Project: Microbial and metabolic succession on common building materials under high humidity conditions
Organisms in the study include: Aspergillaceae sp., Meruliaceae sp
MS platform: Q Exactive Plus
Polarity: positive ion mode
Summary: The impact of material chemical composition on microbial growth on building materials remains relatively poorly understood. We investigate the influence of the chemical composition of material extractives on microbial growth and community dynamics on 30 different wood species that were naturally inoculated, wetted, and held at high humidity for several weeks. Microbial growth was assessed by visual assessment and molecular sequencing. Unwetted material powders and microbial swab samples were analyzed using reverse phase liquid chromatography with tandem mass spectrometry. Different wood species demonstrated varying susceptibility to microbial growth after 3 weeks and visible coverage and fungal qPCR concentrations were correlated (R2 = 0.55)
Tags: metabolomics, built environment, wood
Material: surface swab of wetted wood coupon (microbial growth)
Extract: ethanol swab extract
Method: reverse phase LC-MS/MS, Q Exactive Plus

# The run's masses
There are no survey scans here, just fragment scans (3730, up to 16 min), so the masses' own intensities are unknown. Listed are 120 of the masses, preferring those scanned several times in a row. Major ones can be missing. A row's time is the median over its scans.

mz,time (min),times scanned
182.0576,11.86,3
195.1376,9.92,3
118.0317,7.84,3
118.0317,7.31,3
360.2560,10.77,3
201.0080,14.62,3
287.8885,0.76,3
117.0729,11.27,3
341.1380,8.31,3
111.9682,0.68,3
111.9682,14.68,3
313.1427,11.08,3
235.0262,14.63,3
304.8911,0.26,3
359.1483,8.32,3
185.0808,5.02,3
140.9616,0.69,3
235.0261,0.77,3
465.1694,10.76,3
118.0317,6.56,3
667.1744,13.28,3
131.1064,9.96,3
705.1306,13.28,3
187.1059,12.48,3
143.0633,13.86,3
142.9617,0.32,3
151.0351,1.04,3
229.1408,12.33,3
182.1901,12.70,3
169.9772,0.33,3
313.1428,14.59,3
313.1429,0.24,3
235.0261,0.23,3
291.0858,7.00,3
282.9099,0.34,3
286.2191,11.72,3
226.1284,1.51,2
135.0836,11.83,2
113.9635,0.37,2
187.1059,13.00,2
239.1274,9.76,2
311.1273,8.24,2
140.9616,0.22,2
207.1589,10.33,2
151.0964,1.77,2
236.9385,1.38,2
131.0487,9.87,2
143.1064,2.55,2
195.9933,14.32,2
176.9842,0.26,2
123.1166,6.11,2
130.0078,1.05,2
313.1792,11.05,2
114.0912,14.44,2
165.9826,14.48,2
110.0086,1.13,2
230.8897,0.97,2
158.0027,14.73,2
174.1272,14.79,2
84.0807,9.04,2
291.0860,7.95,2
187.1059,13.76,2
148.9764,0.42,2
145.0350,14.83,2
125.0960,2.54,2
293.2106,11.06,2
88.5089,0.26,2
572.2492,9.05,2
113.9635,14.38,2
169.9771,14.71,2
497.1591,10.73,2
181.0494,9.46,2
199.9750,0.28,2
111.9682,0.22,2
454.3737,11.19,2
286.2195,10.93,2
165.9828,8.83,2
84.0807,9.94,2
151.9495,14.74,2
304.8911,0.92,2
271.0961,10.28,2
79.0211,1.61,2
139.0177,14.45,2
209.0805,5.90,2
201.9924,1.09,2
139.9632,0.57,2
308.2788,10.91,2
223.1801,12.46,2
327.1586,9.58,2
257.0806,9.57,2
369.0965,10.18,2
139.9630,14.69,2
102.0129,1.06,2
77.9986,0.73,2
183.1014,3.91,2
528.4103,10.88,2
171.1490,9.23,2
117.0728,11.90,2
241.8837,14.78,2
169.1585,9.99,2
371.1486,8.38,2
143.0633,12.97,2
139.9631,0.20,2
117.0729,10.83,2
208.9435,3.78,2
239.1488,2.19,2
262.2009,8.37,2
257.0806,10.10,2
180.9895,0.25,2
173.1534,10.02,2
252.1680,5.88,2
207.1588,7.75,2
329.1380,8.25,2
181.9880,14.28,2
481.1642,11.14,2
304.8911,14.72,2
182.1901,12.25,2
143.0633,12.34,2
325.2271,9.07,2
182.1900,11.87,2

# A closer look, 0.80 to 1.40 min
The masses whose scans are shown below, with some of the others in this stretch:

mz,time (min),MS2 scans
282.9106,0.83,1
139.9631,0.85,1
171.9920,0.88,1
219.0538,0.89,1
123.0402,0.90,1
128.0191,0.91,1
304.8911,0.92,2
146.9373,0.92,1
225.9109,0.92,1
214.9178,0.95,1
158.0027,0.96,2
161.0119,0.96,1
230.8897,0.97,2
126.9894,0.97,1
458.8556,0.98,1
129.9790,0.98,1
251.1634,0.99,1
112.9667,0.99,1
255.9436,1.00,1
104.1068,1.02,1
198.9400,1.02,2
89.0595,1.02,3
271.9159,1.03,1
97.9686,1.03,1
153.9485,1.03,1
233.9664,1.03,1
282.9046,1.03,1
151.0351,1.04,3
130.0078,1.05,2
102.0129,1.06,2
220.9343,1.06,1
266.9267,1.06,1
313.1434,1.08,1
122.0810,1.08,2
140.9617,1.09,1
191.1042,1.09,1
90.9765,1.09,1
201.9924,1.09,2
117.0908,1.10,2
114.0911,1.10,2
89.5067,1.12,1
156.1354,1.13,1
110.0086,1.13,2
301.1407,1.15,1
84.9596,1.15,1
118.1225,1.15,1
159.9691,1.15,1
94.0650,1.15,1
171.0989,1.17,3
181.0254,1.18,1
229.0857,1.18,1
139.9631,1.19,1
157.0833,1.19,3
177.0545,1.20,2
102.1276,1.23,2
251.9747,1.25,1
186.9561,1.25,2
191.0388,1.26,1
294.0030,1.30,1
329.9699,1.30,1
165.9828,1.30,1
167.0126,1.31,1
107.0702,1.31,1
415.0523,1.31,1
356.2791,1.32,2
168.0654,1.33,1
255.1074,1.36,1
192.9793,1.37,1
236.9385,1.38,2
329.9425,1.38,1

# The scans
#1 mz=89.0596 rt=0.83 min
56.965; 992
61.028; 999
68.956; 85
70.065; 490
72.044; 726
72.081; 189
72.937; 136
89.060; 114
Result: Mass differences fit C2H4 to 61.028. Low-mass fragments fit 61.028 C2H5O2+.

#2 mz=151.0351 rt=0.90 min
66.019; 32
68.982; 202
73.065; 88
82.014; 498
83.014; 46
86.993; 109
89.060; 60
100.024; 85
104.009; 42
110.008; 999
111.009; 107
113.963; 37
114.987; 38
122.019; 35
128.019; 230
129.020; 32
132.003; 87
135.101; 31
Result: Formula candidates: C3H7N2O5+ 0.09.

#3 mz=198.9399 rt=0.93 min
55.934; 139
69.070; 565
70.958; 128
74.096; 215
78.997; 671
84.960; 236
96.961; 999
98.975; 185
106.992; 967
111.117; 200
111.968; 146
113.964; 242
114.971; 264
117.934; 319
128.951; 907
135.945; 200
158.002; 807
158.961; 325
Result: No annotation.

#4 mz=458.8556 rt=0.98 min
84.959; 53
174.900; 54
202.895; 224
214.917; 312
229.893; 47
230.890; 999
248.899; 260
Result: Likely inorganic or metal-containing ion. (p = 0.80)

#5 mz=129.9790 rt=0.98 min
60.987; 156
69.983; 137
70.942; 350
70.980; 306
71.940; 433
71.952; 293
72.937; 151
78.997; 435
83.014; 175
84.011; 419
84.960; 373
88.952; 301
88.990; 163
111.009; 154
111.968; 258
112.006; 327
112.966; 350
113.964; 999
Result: Mass differences fit H2O to 111.968.

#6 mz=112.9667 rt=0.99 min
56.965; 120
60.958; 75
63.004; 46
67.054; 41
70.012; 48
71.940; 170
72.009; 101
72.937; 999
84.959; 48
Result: Likely inorganic or metal-containing ion. A better scan would help confirm this. (p = 0.75)

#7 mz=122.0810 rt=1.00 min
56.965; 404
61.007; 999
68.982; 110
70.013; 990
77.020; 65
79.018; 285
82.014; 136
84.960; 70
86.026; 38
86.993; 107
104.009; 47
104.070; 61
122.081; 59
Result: Best ion formula, uncertain: C4H12NO3+. This ion alone may not settle the call. Much of the strong signal is not assigned to this ion.

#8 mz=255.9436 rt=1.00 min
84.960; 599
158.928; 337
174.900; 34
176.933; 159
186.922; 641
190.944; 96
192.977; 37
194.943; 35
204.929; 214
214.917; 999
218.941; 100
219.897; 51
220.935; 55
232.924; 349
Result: Likely inorganic or metal-containing ion. (p = 0.80)

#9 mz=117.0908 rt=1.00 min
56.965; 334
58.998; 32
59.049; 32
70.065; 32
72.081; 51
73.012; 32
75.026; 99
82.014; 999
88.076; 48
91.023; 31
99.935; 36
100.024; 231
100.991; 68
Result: Best ion formula, uncertain: C6H13O2+. A better scan would help confirm this. Much of the strong signal is not assigned to this ion.

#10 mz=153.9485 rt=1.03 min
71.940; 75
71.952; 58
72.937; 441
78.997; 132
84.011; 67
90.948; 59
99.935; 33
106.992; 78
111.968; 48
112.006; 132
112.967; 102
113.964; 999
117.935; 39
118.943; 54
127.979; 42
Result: Likely inorganic or metal-containing ion. (p = 0.80)

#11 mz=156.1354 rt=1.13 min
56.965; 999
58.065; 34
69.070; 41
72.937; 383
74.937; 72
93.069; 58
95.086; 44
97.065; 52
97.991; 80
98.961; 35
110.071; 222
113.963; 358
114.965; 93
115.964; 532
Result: Unknown.

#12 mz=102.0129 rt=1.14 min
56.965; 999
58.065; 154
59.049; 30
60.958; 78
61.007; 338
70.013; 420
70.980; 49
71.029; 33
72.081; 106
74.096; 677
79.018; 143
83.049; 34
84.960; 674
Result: Unassigned.

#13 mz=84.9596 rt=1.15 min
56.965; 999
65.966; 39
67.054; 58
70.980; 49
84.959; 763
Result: Likely inorganic or metal-containing ion. (p = 0.80)

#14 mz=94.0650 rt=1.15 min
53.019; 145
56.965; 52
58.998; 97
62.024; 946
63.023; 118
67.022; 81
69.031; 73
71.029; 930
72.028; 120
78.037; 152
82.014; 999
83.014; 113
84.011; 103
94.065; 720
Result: Best ion formula, uncertain: C6H8N+. The call may need more than this one scan. Much of the strong signal is not assigned to this ion.

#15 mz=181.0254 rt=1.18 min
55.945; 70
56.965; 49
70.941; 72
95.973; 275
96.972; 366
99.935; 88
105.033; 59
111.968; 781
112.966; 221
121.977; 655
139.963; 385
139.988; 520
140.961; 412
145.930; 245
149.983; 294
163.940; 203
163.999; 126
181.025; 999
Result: Likely inorganic or metal-containing ion. (p = 0.80)

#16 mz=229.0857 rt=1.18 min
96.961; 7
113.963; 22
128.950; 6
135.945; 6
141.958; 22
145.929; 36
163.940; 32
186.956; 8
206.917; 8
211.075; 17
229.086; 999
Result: Likely inorganic or metal-containing ion. (p = 0.80)

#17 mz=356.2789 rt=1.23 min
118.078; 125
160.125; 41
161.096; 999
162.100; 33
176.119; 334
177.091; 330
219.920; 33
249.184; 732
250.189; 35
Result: Tentatively 1,4-bis(2-tert-butylperoxypropan-2-yl)benzene, CC(C)(C)OOC(C)(C)c1ccc(C(C)(C)OOC(C)(C)C)cc1 (C20H34O4, [M+NH4]+). (p = 0.57).
Fragment ions: 177.091: C11H13O2+ | 176.119: C12H16O+• | 161.096: C11H13O+ | 118.078: C9H10+•
Candidates for C20H34O4 [M+NH4]+, with the chance of each: 0.57 1,4-bis(2-tert-butylperoxypropan-2-yl)benzene, CC(C)(C)OOC(C)(C)c1ccc(C(C)(C)OOC(C)(C)C)cc1 | 0.43 none of these

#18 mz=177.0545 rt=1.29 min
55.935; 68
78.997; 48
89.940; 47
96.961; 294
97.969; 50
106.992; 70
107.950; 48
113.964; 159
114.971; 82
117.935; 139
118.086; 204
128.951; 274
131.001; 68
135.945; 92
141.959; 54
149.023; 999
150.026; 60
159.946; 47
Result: Tentatively Monoethyl phthalate, CCOC(=O)c1ccccc1C(=O)O (C10H10O4, [M+H-H2O]+). Much of the strong signal is not assigned to this ion.

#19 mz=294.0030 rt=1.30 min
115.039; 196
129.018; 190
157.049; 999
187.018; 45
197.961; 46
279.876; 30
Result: Low-mass fragments fit 129.018 C5H5O4+, 115.039 C5H7O3+. Formula candidates: C7H10N3O6P2+ 0.12.

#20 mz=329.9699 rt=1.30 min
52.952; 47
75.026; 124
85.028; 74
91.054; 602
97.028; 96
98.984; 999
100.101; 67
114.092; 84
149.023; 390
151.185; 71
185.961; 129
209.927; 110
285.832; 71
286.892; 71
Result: Low-mass fragments fit 97.028 C5H5O2+, 91.054 C7H7+, 85.028 C4H5O2+.

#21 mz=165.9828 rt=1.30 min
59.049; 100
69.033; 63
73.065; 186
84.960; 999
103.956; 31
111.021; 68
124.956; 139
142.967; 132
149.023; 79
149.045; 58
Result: Likely inorganic or metal-containing ion. (p = 0.80)

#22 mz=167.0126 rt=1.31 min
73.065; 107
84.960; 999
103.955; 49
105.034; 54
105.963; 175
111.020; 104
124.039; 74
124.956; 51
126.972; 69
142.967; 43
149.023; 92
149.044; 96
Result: Not annotated.

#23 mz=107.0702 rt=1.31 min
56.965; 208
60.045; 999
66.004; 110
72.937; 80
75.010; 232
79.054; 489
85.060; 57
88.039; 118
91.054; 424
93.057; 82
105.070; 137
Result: C4H11O3+; most likely C4H10O3 as [M+H]+. No structure assigned. Much of the strong signal is not assigned to this ion.

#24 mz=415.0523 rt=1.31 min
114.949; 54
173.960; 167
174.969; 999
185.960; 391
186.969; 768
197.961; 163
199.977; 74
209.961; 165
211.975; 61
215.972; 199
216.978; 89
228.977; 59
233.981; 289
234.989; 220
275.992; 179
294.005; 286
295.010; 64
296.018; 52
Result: Likely inorganic or metal-containing ion. (p = 0.80)

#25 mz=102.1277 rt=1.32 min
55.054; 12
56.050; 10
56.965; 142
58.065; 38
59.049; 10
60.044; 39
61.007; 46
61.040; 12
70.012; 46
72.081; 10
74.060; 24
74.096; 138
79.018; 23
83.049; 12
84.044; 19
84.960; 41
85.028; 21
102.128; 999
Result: Composition C6H16N+; not identified further.

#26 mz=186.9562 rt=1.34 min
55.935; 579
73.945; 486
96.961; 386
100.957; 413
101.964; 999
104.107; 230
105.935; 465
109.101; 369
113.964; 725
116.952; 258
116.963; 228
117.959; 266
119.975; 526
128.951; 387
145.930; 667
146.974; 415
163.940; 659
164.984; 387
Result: Likely inorganic or metal-containing ion. (p = 0.80)

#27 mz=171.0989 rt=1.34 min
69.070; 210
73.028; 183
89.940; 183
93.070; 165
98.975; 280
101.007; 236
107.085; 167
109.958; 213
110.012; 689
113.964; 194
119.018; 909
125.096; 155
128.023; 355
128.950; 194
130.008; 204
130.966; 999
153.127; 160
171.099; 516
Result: Composition C7H16NaO3+; not identified further. This ion alone may not settle the call. Much of the strong signal is not assigned to this ion.

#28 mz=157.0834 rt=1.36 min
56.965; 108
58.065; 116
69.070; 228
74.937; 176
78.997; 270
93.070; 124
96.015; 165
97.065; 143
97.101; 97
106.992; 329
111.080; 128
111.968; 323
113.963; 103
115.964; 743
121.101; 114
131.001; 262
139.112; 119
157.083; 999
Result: Best ion formula, uncertain: C6H14NaO3+. Much of the strong signal is not assigned to this ion.

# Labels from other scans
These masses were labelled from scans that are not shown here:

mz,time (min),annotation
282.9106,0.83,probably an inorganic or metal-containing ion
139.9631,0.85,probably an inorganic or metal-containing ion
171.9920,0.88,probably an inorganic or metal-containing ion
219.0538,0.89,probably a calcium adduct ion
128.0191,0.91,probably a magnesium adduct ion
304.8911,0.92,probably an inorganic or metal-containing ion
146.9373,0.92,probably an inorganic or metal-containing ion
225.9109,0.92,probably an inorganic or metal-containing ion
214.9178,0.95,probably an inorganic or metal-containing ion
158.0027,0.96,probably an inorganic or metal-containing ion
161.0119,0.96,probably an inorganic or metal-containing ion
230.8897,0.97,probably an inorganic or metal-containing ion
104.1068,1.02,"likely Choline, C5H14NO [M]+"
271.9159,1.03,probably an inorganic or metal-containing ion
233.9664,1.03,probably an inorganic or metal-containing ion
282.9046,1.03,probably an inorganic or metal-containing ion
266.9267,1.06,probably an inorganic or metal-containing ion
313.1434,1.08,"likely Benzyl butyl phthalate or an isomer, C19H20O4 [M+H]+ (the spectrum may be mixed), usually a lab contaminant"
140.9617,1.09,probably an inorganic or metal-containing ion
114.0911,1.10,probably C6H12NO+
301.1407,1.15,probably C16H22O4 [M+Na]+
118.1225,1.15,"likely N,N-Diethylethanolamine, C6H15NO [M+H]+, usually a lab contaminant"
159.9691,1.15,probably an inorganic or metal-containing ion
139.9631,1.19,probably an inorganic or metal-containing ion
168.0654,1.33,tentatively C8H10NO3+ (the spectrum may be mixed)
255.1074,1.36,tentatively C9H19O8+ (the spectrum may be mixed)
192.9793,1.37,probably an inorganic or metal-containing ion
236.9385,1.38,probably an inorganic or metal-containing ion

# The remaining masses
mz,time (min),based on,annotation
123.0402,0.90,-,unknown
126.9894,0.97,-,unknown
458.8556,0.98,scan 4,probably an inorganic or metal-containing ion
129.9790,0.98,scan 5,unknown
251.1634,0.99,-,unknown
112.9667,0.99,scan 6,probably an inorganic or metal-containing ion
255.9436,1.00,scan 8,probably an inorganic or metal-containing ion
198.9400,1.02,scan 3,unknown
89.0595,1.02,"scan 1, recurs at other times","unknown (perhaps background, or a peak's tail)"
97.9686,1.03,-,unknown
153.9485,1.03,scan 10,probably an inorganic or metal-containing ion
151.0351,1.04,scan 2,unknown
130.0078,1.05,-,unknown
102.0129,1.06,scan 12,unknown
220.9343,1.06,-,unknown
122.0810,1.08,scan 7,tentatively C4H12NO3+ (the spectrum may be mixed)
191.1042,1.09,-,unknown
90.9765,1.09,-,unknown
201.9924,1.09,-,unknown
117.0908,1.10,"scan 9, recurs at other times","tentatively C6H13O2+ (the spectrum may be mixed) (perhaps background, or a peak's tail)"
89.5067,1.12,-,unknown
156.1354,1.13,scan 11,unknown
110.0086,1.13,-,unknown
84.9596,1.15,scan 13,probably an inorganic or metal-containing ion
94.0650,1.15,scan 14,tentatively C6H8N+ (the spectrum may be mixed)
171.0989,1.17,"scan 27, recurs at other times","probably C7H16NaO3+ (the spectrum may be mixed) (perhaps background, or a peak's tail)"
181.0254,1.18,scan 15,probably an inorganic or metal-containing ion
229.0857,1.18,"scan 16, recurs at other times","probably an inorganic or metal-containing ion (perhaps background, or a peak's tail)"
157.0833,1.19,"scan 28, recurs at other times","tentatively C6H14NaO3+ (the spectrum may be mixed) (perhaps background, or a peak's tail)"
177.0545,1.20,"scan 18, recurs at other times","tentatively Monoethyl phthalate, C10H10O4 [M+H-H2O]+ (the spectrum may be mixed), usually a lab contaminant (perhaps background, or a peak's tail)"
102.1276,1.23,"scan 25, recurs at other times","probably C6H16N+ (perhaps background, or a peak's tail)"
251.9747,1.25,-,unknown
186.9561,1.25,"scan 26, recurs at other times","probably an inorganic or metal-containing ion (perhaps background, or a peak's tail)"
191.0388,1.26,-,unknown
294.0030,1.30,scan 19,unknown
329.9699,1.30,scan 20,unknown
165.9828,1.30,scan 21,probably an inorganic or metal-containing ion
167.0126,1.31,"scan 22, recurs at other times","unknown (perhaps background, or a peak's tail)"
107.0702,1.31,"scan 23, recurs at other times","probably C4H10O3 [M+H]+ (the spectrum may be mixed) (perhaps background, or a peak's tail)"
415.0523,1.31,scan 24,probably an inorganic or metal-containing ion
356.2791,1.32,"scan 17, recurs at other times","tentatively 1,4-bis(2-tert-butylperoxypropan-2-yl)benzene, C20H34O4 [M+NH4]+, usually a lab contaminant (perhaps background, or a peak's tail)"
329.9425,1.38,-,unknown